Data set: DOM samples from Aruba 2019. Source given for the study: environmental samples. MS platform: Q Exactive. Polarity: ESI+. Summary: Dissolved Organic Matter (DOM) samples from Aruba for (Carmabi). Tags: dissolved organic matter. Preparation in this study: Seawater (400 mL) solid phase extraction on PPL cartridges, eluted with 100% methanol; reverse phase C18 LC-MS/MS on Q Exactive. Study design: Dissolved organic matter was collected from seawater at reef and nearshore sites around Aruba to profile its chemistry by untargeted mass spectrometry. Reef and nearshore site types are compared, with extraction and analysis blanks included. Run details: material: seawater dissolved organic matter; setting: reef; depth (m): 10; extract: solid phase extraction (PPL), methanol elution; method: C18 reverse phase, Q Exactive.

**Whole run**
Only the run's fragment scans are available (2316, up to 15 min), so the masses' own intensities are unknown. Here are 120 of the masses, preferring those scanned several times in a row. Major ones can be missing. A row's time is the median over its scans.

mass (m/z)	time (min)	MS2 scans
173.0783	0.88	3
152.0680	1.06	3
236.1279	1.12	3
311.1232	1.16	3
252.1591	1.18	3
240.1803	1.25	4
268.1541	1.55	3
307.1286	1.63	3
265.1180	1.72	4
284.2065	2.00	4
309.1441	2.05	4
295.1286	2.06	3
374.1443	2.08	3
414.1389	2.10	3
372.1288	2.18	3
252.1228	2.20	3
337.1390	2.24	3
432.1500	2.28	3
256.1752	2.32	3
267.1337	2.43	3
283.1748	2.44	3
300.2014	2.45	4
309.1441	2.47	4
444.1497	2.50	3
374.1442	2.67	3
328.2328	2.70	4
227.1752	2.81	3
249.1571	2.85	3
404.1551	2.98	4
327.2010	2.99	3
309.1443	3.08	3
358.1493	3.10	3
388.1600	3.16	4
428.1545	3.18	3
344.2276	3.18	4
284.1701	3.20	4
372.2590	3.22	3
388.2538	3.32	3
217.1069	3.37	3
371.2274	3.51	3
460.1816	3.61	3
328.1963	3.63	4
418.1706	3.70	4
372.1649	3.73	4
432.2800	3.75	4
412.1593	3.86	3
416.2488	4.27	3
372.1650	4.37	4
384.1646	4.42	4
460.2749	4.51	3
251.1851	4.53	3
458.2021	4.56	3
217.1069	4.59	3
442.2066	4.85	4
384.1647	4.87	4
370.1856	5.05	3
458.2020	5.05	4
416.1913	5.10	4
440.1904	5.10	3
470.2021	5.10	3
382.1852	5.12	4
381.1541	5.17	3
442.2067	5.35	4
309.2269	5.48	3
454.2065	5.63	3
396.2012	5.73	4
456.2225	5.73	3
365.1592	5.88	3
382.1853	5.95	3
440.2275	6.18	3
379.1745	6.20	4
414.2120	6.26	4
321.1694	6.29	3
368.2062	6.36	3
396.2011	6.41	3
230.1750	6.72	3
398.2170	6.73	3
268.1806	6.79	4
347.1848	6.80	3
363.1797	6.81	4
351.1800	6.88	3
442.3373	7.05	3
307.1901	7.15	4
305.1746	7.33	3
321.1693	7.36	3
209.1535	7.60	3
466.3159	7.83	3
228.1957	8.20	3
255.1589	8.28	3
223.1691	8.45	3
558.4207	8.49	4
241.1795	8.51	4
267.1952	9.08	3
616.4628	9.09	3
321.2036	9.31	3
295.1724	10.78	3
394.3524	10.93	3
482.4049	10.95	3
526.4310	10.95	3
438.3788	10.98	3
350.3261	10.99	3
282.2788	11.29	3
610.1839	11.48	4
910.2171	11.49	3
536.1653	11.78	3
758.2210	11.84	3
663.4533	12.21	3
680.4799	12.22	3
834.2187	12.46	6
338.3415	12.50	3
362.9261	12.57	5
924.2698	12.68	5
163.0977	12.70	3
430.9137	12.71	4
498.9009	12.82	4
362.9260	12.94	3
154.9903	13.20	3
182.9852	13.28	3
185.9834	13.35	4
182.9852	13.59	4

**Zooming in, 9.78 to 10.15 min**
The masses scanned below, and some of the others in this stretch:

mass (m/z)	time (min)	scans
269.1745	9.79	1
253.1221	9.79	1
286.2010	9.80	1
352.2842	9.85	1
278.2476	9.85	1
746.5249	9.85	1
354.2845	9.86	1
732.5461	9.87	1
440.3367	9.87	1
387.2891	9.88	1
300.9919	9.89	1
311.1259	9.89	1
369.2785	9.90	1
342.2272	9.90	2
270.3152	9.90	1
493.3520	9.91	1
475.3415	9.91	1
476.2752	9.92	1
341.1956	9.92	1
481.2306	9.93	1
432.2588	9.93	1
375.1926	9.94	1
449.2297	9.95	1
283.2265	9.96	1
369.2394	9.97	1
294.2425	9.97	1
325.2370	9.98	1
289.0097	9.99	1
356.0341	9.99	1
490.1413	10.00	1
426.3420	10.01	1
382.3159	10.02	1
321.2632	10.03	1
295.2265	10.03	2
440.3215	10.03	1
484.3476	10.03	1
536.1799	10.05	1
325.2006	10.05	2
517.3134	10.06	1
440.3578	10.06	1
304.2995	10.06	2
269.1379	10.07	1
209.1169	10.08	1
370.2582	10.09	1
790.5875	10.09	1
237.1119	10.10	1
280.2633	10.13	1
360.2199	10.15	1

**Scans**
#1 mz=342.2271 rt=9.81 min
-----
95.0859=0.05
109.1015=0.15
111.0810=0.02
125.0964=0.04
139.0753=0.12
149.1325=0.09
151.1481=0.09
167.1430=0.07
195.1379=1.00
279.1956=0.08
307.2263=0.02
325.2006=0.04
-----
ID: Ion formula C18H32NO5+; adduct and structure open. (p = 0.98).
Annotated peaks:
- m/z 95.0859 C7H11+
- m/z 109.1015 C8H13+
- m/z 139.0753 C8H11O2+
- m/z 149.1325 C11H17+
- m/z 151.1481 C11H19+
- m/z 167.1430 C11H19O+
- m/z 195.1379 C12H19O2+
- m/z 279.1956 C17H27O3+ loss of CH5NO2
- m/z 325.2006 C18H29O5+ loss of NH3

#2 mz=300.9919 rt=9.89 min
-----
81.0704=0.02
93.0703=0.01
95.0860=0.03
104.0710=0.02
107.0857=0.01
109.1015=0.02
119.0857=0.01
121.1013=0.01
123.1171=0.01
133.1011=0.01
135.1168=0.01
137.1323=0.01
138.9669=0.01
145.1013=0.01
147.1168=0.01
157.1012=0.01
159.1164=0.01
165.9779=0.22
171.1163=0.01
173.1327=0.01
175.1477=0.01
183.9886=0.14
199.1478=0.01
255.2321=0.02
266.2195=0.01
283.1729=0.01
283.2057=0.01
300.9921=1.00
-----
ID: Tentative composition C14H9N2S3+. This spectrum alone may not be enough to confirm it. (p = 0.71).
Annotated peaks:
- m/z 165.9779 C7H4NS2+
- m/z 300.9921 C14H9N2S3+ precursor
Possible structures for C14H8N2S3 [M+H]+ (probability):
- 2-(1,3-benzothiazol-2-ylsulfanyl)-1,3-benzothiazole, c1ccc2sc(Sc3nc4ccccc4s3)nc2c1, p=5%
- 1-isothiocyanato-4-(4-isothiocyanatophenyl)sulfanylbenzene, S=C=Nc1ccc(Sc2ccc(N=C=S)cc2)cc1, p=5%
- none of these, p=90%

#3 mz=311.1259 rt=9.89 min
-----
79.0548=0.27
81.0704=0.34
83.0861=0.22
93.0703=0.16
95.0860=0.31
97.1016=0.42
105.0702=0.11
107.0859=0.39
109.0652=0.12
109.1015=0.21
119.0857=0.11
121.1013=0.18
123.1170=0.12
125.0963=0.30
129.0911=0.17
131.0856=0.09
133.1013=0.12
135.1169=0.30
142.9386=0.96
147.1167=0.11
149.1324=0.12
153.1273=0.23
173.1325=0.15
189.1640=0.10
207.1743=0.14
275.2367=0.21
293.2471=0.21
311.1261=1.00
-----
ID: Low-mass fragments fit 173.1325 C13H17+, 153.1273 C10H17O+, 149.1324 C11H17+, 147.1167 C11H15+, 135.1169 C10H15+, 133.1013 C10H13+, 131.0856 C10H11+, 129.0911 C7H13O2+, 125.0963 C8H13O+, 123.1170 C9H15+, 121.1013 C9H13+, 119.0857 C9H11+, 109.1015 C8H13+, 109.0652 C7H9O+, 107.0859 C8H11+, 105.0702 C8H9+, 97.1016 C7H13+, 95.0860 C7H11+, 93.0703 C7H9+. No formula scored well. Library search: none.

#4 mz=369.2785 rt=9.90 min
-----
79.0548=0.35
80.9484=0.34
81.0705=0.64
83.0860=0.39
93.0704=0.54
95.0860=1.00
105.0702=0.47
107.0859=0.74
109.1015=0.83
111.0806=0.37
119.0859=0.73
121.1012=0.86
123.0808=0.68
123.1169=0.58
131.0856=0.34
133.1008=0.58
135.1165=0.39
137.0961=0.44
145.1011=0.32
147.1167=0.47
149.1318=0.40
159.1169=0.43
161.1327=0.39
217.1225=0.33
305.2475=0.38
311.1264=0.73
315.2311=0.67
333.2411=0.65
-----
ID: Tentative formulas, best first: C25H37O2+, score 0.72. Assuming C25H37O2+: fragments: 305.2475 C20H33O2+, 217.1225 C14H17O2+, 161.1327 C12H17+, 159.1169 C12H15+, 149.1318 C11H17+, 147.1167 C11H15+, 145.1011 C11H13+, 137.0961 C9H13O+, 135.1165 C10H15+, 133.1008 C10H13+, 131.0856 C10H11+, 123.1169 C9H15+, 123.0808 C8H11O+, 121.1012 C9H13+, 119.0859 C9H11+, 111.0806 C7H11O+, 109.1015 C8H13+, 107.0859 C8H11+, 105.0702 C8H9+, 95.0860 C7H11+, 93.0704 C7H9+, 83.0860 C6H11+, 81.0705 C6H9+, 79.0548 C6H7+. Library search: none.

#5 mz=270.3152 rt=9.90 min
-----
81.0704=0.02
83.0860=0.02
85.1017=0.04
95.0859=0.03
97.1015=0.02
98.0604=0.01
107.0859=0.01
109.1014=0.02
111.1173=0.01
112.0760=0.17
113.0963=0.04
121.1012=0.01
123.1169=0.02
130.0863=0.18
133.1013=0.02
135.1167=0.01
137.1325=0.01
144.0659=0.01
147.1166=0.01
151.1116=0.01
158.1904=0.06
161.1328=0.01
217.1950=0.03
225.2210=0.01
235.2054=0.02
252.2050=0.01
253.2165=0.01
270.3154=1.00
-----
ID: Tentative composition C18H40N+. This spectrum alone may not be enough to confirm it.

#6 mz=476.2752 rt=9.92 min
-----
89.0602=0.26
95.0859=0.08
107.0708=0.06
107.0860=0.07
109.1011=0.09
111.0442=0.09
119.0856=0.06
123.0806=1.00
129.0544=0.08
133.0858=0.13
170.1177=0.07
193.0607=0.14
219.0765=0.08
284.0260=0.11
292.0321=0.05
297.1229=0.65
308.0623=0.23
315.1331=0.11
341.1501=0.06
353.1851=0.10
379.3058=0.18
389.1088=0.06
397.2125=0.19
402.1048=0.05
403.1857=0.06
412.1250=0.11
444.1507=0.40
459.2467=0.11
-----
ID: Tentative composition C25H38N3O6+.

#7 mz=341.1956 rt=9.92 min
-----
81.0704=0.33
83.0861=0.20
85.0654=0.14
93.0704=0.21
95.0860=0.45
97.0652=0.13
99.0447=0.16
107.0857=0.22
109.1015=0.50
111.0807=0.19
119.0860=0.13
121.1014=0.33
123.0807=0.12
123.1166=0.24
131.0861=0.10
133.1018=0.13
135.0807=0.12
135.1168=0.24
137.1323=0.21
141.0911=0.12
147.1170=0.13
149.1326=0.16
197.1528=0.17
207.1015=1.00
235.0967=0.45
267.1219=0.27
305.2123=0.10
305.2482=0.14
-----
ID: Ion formula C18H29O6+; adduct and structure open. (p = 0.94).
Annotated peaks:
- m/z 81.0704 C6H9+
- m/z 83.0861 C6H11+
- m/z 85.0654 C5H9O+
- m/z 93.0704 C7H9+
- m/z 95.0860 C7H11+
- m/z 97.0652 C6H9O+
- m/z 99.0447 C5H7O2+
- m/z 107.0857 C8H11+
- m/z 109.1015 C8H13+
- m/z 111.0807 C7H11O+
- m/z 119.0860 C9H11+
- m/z 121.1014 C9H13+
- m/z 123.0807 C8H11O+
- m/z 123.1166 C9H15+
- m/z 131.0861 C10H11+
- m/z 133.1018 C10H13+
- m/z 135.0807 C9H11O+
- m/z 135.1168 C10H15+
- m/z 137.1323 C10H17+
- m/z 141.0911 C8H13O2+
- m/z 147.1170 C11H15+
- m/z 149.1326 C11H17+
- m/z 197.1528 C12H21O2+
- m/z 207.1015 C12H15O3+

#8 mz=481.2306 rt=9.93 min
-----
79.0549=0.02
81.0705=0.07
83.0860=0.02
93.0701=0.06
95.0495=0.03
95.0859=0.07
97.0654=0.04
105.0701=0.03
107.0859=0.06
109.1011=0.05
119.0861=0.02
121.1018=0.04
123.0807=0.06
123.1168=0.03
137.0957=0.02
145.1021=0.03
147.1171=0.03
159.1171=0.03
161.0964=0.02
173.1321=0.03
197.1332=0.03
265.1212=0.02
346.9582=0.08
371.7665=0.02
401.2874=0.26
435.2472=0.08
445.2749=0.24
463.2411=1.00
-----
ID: Ion formula C25H34N2NaO6+; adduct and structure open. This ion alone may not settle the call.

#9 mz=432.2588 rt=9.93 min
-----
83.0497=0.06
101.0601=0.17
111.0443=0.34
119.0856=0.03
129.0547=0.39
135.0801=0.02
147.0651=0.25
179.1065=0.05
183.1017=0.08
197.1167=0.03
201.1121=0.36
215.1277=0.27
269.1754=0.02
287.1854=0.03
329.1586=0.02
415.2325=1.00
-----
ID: Ion C21H38NO8+, likely [M+NH4]+ of C21H34O8; structure open. (p = 0.98).
Annotated peaks:
- m/z 83.0497 C5H7O+
- m/z 101.0601 C5H9O2+
- m/z 111.0443 C6H7O2+
- m/z 129.0547 C6H9O3+
- m/z 147.0651 C6H11O4+
- m/z 179.1065 C11H15O2+
- m/z 183.1017 C10H15O3+
- m/z 201.1121 C10H17O4+
- m/z 215.1277 C11H19O4+
- m/z 415.2325 C21H35O8+ loss of NH3

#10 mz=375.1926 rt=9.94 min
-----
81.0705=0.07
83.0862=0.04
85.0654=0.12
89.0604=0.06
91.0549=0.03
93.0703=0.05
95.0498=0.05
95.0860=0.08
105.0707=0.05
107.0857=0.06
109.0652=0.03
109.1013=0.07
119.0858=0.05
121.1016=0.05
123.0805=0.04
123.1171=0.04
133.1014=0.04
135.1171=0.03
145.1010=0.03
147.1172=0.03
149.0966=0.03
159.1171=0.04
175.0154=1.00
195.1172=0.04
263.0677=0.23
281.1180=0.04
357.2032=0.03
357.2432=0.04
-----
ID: Low-mass fragments fit 121.1016 C9H13+, 109.1013 C8H13+, 107.0857 C8H11+, 95.0860 C7H11+. Tentative formulas, best first: C23H28NaO3+, score 0.09. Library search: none.

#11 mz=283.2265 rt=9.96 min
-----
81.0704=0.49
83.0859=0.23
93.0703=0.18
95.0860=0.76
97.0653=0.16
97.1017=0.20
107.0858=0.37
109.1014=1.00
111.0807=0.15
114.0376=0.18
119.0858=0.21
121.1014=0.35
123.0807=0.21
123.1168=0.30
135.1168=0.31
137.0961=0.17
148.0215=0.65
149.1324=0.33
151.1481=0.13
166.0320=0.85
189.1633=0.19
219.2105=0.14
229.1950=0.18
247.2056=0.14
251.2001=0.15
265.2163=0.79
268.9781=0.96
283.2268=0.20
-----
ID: Ion formula C17H31O3+; adduct and structure open. (p = 0.99).
Annotated peaks:
- m/z 81.0704 C6H9+
- m/z 83.0859 C6H11+
- m/z 93.0703 C7H9+
- m/z 95.0860 C7H11+
- m/z 97.0653 C6H9O+
- m/z 97.1017 C7H13+
- m/z 107.0858 C8H11+
- m/z 109.1014 C8H13+
- m/z 111.0807 C7H11O+
- m/z 119.0858 C9H11+
- m/z 121.1014 C9H13+
- m/z 123.0807 C8H11O+
- m/z 123.1168 C9H15+
- m/z 135.1168 C10H15+
- m/z 137.0961 C9H13O+
- m/z 149.1324 C11H17+
- m/z 151.1481 C11H19+
- m/z 189.1633 C14H21+
- m/z 219.2105 C16H27+ loss of CH2O2 + H2O
- m/z 229.1950 C17H25+ loss of 3 H2O
- m/z 247.2056 C17H27O+ loss of 2 H2O
- m/z 251.2001 C16H27O2+ loss of CH4O
- m/z 265.2163 C17H29O2+ loss of H2O
- m/z 283.2268 C17H31O3+ precursor

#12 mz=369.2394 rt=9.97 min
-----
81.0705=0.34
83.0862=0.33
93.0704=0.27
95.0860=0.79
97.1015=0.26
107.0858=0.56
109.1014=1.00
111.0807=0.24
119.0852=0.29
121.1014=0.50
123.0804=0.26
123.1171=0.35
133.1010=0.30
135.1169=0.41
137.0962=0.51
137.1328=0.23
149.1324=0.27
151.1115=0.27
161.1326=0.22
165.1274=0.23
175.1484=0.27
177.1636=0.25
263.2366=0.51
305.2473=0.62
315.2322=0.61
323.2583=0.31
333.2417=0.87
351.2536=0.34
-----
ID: Ion C22H34NaO3+, likely [M+Na]+ of C22H34O3; structure open. (p = 0.78).
Annotated peaks:
- m/z 81.0705 C6H9+
- m/z 83.0862 C6H11+
- m/z 93.0704 C7H9+
- m/z 95.0860 C7H11+
- m/z 97.1015 C7H13+
- m/z 107.0858 C8H11+
- m/z 109.1014 C8H13+
- m/z 111.0807 C7H11O+
- m/z 119.0852 C9H11+
- m/z 121.1014 C9H13+
- m/z 123.0804 C8H11O+
- m/z 123.1171 C9H15+
- m/z 133.1010 C10H13+
- m/z 135.1169 C10H15+
- m/z 137.0962 C9H13O+
- m/z 137.1328 C10H17+
- m/z 149.1324 C11H17+
- m/z 151.1115 C10H15O+
- m/z 161.1326 C12H17+
- m/z 165.1274 C11H17O+
- m/z 175.1484 C13H19+
- m/z 177.1636 C13H21+
- m/z 263.2366 C18H31O+
- m/z 305.2473 C20H33O2+ loss of C2HNaO
- m/z 315.2322 C21H31O2+ loss of CH3NaO

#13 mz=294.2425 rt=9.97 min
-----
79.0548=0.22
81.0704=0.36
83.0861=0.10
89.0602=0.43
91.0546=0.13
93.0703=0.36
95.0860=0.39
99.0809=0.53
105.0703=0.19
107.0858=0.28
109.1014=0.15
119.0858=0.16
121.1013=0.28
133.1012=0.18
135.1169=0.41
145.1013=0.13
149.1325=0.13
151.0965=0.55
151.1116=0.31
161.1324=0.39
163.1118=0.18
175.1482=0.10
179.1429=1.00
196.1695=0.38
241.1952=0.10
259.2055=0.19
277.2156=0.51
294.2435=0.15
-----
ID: Ion formula C18H32NO2+; adduct and structure open. (p = 1.00).
Annotated peaks:
- m/z 79.0548 C6H7+
- m/z 81.0704 C6H9+
- m/z 83.0861 C6H11+
- m/z 91.0546 C7H7+
- m/z 93.0703 C7H9+
- m/z 95.0860 C7H11+
- m/z 99.0809 C6H11O+
- m/z 105.0703 C8H9+
- m/z 107.0858 C8H11+
- m/z 109.1014 C8H13+
- m/z 119.0858 C9H11+
- m/z 121.1013 C9H13+
- m/z 133.1012 C10H13+
- m/z 135.1169 C10H15+
- m/z 145.1013 C11H13+
- m/z 149.1325 C11H17+
- m/z 151.1116 C10H15O+
- m/z 161.1324 C12H17+
- m/z 163.1118 C11H15O+
- m/z 175.1482 C13H19+
- m/z 179.1429 C12H19O+
- m/z 196.1695 C12H22NO+ loss of C6H10O
- m/z 241.1952 C18H25+ loss of 2 H2O + NH3
- m/z 259.2055 C18H27O+ loss of H2O + NH3
- m/z 277.2156 C18H29O2+ loss of NH3
- m/z 294.2435 C18H32NO2+ precursor

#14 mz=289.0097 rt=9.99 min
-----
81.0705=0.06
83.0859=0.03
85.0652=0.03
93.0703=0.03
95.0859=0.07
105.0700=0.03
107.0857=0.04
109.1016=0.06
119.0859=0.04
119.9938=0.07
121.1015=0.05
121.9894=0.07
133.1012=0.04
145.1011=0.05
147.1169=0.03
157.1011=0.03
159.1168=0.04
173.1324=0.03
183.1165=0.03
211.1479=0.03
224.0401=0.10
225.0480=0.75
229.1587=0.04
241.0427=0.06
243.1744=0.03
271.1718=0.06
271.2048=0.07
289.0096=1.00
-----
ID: Tentative formulas, best first: C13H9N2O2S2+, score 0.13. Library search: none.

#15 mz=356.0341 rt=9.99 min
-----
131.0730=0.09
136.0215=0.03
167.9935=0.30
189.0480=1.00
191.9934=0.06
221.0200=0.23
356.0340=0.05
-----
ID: Ion C17H14N3S3+, likely [M+H]+ of C17H13N3S3; structure open. (p = 0.95).
Annotated peaks:
- m/z 167.9935 C7H6NS2+
- m/z 189.0480 C10H9N2S+
- m/z 191.9934 C9H6NS2+
- m/z 221.0200 C10H9N2S2+
- m/z 356.0340 C17H14N3S3+ precursor

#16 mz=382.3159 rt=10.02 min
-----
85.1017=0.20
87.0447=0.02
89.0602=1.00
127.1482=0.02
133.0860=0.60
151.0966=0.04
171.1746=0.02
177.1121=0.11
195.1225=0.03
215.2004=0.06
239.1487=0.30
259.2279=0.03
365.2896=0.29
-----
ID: Ion C19H44NO6+, likely [M+NH4]+ of C19H40O6; structure open. (p = 1.00). Likely class: Organooxygen compounds.
Annotated peaks:
- m/z 85.1017 C6H13+
- m/z 89.0602 C4H9O2+
- m/z 133.0860 C6H13O3+
- m/z 151.0966 C6H15O4+
- m/z 177.1121 C8H17O4+
- m/z 239.1487 C10H23O6+
- m/z 365.2896 C19H41O6+ loss of NH3

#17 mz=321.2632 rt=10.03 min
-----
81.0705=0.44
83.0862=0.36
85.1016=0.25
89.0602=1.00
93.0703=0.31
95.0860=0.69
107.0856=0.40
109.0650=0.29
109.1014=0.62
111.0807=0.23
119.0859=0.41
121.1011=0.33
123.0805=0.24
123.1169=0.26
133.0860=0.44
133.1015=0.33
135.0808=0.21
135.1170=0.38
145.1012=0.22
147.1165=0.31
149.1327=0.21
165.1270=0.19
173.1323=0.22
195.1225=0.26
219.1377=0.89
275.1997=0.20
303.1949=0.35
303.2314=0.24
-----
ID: Ion C17H37O5+, likely [M+H]+ of C17H36O5; structure open. (p = 0.93). Likely class: Organooxygen compounds. A better scan would help confirm this.
Annotated peaks:
- m/z 81.0705 C6H9+
- m/z 83.0862 C6H11+
- m/z 85.1016 C6H13+
- m/z 93.0703 C7H9+
- m/z 95.0860 C7H11+
- m/z 107.0856 C8H11+
- m/z 109.0650 C7H9O+
- m/z 109.1014 C8H13+
- m/z 111.0807 C7H11O+
- m/z 119.0859 C9H11+
- m/z 121.1011 C9H13+
- m/z 123.0805 C8H11O+
- m/z 123.1169 C9H15+
- m/z 133.1015 C10H13+
- m/z 135.0808 C9H11O+
- m/z 135.1170 C10H15+
- m/z 145.1012 C11H13+
- m/z 147.1165 C11H15+
- m/z 149.1327 C11H17+
- m/z 165.1270 C11H17O+
- m/z 173.1323 C13H17+
- m/z 195.1225 C8H19O5+
Possible structures for C17H36O5 [M+H]+ (probability):
- 2-[2-[2-(2-nonoxyethoxy)ethoxy]ethoxy]ethanol, CCCCCCCCCOCCOCCOCCOCCO, p=18%
- none of these, p=82%

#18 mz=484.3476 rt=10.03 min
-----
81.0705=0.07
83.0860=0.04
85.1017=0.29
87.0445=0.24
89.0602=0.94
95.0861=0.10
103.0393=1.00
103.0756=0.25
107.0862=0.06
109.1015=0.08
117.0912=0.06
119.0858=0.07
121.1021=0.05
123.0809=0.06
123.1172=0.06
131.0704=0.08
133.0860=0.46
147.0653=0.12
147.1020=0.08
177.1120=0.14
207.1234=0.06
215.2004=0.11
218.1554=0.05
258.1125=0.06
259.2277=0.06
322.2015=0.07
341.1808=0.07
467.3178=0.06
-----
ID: Ion C23H50NO9+, likely [M+NH4]+ of C23H46O9; structure open. (p = 0.95).
Annotated peaks:
- m/z 81.0705 C6H9+
- m/z 83.0860 C6H11+
- m/z 85.1017 C6H13+
- m/z 87.0445 C4H7O2+
- m/z 89.0602 C4H9O2+
- m/z 95.0861 C7H11+
- m/z 103.0393 C4H7O3+
- m/z 103.0756 C5H11O2+
- m/z 107.0862 C8H11+
- m/z 109.1015 C8H13+
- m/z 117.0912 C6H13O2+
- m/z 119.0858 C9H11+
- m/z 121.1021 C9H13+
- m/z 123.0809 C8H11O+
- m/z 123.1172 C9H15+
- m/z 131.0704 C6H11O3+
- m/z 133.0860 C6H13O3+
- m/z 147.0653 C6H11O4+
- m/z 147.1020 C7H15O3+
- m/z 177.1120 C8H17O4+
- m/z 207.1234 C9H19O5+
- m/z 215.2004 C13H27O2+
- m/z 259.2277 C15H31O3+
- m/z 341.1808 C14H29O9+
Possible structures for C23H46O9 [M+NH4]+ (probability):
- CCCCCCCCCOCCOCCOCCOCCOCCOCCOCC(=O)O (in silico), p=18%
- none of these, p=82%

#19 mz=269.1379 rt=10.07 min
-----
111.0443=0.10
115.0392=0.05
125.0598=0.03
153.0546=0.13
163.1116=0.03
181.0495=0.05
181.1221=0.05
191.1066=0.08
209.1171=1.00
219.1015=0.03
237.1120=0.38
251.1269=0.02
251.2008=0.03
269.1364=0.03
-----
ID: Ion formula C14H21O5+; adduct and structure open. (p = 1.00).
Annotated peaks:
- m/z 111.0443 C6H7O2+
- m/z 115.0392 C5H7O3+
- m/z 153.0546 C8H9O3+
- m/z 181.0495 C9H9O4+ loss of C5H12O
- m/z 181.1221 C11H17O2+ loss of C3H4O3
- m/z 191.1066 C12H15O2+ loss of C2H6O3
- m/z 209.1171 C12H17O3+ loss of C2H4O2
- m/z 237.1120 C13H17O4+ loss of CH4O
- m/z 269.1364 C14H21O5+ precursor

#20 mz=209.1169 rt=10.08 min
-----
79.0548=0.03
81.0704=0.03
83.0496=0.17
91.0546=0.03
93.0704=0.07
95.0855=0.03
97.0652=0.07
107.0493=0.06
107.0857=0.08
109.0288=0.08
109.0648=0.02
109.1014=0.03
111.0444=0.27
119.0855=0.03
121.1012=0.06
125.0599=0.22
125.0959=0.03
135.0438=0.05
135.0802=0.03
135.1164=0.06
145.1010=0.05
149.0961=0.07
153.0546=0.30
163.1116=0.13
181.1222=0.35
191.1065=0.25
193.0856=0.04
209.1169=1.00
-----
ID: Ion formula C12H17O3+; adduct and structure open. (p = 1.00).
Annotated peaks:
- m/z 79.0548 C6H7+
- m/z 81.0704 C6H9+
- m/z 83.0496 C5H7O+
- m/z 91.0546 C7H7+
- m/z 93.0704 C7H9+
- m/z 95.0855 C7H11+
- m/z 97.0652 C6H9O+
- m/z 107.0493 C7H7O+
- m/z 107.0857 C8H11+
- m/z 109.0288 C6H5O2+
- m/z 109.0648 C7H9O+
- m/z 109.1014 C8H13+
- m/z 111.0444 C6H7O2+ loss of C6H10O
- m/z 119.0855 C9H11+ loss of C3H6O3
- m/z 121.1012 C9H13+ loss of C3H4O3
- m/z 125.0599 C7H9O2+ loss of C5H8O
- m/z 125.0959 C8H13O+ loss of C4H4O2
- m/z 135.0438 C8H7O2+ loss of C4H10O
- m/z 135.0802 C9H11O+ loss of C3H6O2
- m/z 135.1164 C10H15+ loss of C2H2O3
- m/z 145.1010 C11H13+ loss of CH2O2 + H2O
- m/z 149.0961 C10H13O+ loss of C2H4O2
- m/z 153.0546 C8H9O3+ loss of C4H8
- m/z 163.1116 C11H15O+ loss of CH2O2
- m/z 181.1222 C11H17O2+ loss of CO
- m/z 191.1065 C12H15O2+ loss of H2O
- m/z 193.0856 C11H13O3+ loss of CH4
- m/z 209.1169 C12H17O3+ precursor

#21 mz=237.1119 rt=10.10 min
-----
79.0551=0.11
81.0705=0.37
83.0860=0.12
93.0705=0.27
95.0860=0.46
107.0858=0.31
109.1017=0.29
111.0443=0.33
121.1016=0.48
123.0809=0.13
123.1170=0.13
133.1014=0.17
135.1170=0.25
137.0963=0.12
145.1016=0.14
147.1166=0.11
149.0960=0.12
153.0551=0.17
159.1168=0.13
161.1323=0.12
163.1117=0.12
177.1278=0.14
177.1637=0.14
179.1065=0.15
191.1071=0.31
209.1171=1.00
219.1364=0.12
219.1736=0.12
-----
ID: Ion formula C13H17O4+; adduct and structure open. (p = 0.99).
Annotated peaks:
- m/z 79.0551 C6H7+
- m/z 81.0705 C6H9+
- m/z 83.0860 C6H11+
- m/z 93.0705 C7H9+
- m/z 95.0860 C7H11+
- m/z 107.0858 C8H11+
- m/z 109.1017 C8H13+
- m/z 111.0443 C6H7O2+
- m/z 121.1016 C9H13+
- m/z 123.0809 C8H11O+
- m/z 123.1170 C9H15+
- m/z 133.1014 C10H13+
- m/z 135.1170 C10H15+
- m/z 137.0963 C9H13O+
- m/z 145.1016 C11H13+ loss of C2H4O4
- m/z 147.1166 C11H15+ loss of C2H2O4
- m/z 149.0960 C10H13O+ loss of C3H4O3
- m/z 153.0551 C8H9O3+ loss of C5H8O
- m/z 159.1168 C12H15+ loss of CH2O4
- m/z 163.1117 C11H15O+ loss of C2H2O3
- m/z 179.1065 C11H15O2+ loss of C2H2O2
- m/z 191.1071 C12H15O2+ loss of CH2O2
- m/z 209.1171 C12H17O3+ loss of CO

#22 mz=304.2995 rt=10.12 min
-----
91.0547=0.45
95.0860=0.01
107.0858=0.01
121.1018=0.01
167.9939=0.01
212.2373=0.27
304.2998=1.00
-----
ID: Ion formula C21H38N+; adduct and structure open. (p = 1.00). Likely class: Benzene and substituted derivatives.
Annotated peaks:
- m/z 91.0547 C7H7+
- m/z 212.2373 C14H30N+ loss of C7H8
- m/z 304.2998 C21H38N+ precursor

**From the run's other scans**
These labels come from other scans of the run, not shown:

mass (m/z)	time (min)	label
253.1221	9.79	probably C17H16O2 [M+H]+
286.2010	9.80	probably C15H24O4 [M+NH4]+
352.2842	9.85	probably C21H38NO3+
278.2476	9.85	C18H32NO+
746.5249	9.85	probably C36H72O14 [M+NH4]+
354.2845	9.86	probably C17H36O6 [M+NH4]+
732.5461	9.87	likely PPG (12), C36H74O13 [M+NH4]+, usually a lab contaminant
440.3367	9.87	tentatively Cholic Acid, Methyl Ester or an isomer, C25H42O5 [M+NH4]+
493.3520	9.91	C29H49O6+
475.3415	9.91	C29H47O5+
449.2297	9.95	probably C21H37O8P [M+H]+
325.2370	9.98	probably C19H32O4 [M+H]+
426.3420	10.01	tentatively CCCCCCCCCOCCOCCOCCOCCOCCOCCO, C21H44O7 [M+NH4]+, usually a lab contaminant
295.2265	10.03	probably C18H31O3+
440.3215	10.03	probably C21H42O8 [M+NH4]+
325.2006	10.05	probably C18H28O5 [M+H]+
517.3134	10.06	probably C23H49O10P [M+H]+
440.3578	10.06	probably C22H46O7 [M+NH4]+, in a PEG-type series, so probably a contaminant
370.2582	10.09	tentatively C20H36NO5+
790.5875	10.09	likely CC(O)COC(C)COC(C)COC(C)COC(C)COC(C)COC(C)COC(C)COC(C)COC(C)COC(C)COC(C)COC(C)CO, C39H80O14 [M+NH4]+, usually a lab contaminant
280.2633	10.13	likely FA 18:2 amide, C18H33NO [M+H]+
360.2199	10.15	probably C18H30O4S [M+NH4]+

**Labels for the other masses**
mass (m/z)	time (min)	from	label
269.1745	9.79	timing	probably [M+H]+ of the molecule that gives 286.2010 (C15H24O4)
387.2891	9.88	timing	probably [M+H-2H2O]+ of the molecule that gives 440.3367 (tentatively Cholic Acid, Methyl Ester or an isomer)
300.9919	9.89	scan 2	tentatively C14H9N2S3+
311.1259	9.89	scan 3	unknown
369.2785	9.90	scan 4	unknown
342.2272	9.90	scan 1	C18H32NO5+
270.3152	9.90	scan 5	tentatively C18H40N+
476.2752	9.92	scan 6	tentatively C25H38N3O6+
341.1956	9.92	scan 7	C18H29O6+
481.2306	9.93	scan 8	probably C25H34N2NaO6+
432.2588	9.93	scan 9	probably C21H34O8 [M+NH4]+
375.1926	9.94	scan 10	unknown
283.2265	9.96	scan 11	C17H31O3+
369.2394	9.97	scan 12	probably C22H34O3 [M+Na]+
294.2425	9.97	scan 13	C18H32NO2+
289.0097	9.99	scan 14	unknown
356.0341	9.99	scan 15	probably C17H13N3S3 [M+H]+
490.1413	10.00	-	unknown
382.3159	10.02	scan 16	probably C19H40O6 [M+NH4]+
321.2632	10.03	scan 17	probably C17H36O5 [M+H]+
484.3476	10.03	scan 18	probably C23H46O9 [M+NH4]+
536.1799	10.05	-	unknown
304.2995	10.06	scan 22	C21H38N+
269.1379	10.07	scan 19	C14H21O5+
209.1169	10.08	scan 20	C12H17O3+
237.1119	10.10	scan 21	C13H17O4+

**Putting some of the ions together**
- At 9.80 min, 2 masses probably come from one molecule, C15H24O4: 286.2010 [M+NH4]+ and 269.1745 [M+H]+.
- At 9.87 min, 2 masses probably come from one molecule, tentatively Cholic Acid, Methyl Ester or an isomer (C25H42O5): 440.3367 [M+NH4]+ and 387.2891 [M+H-2H2O]+.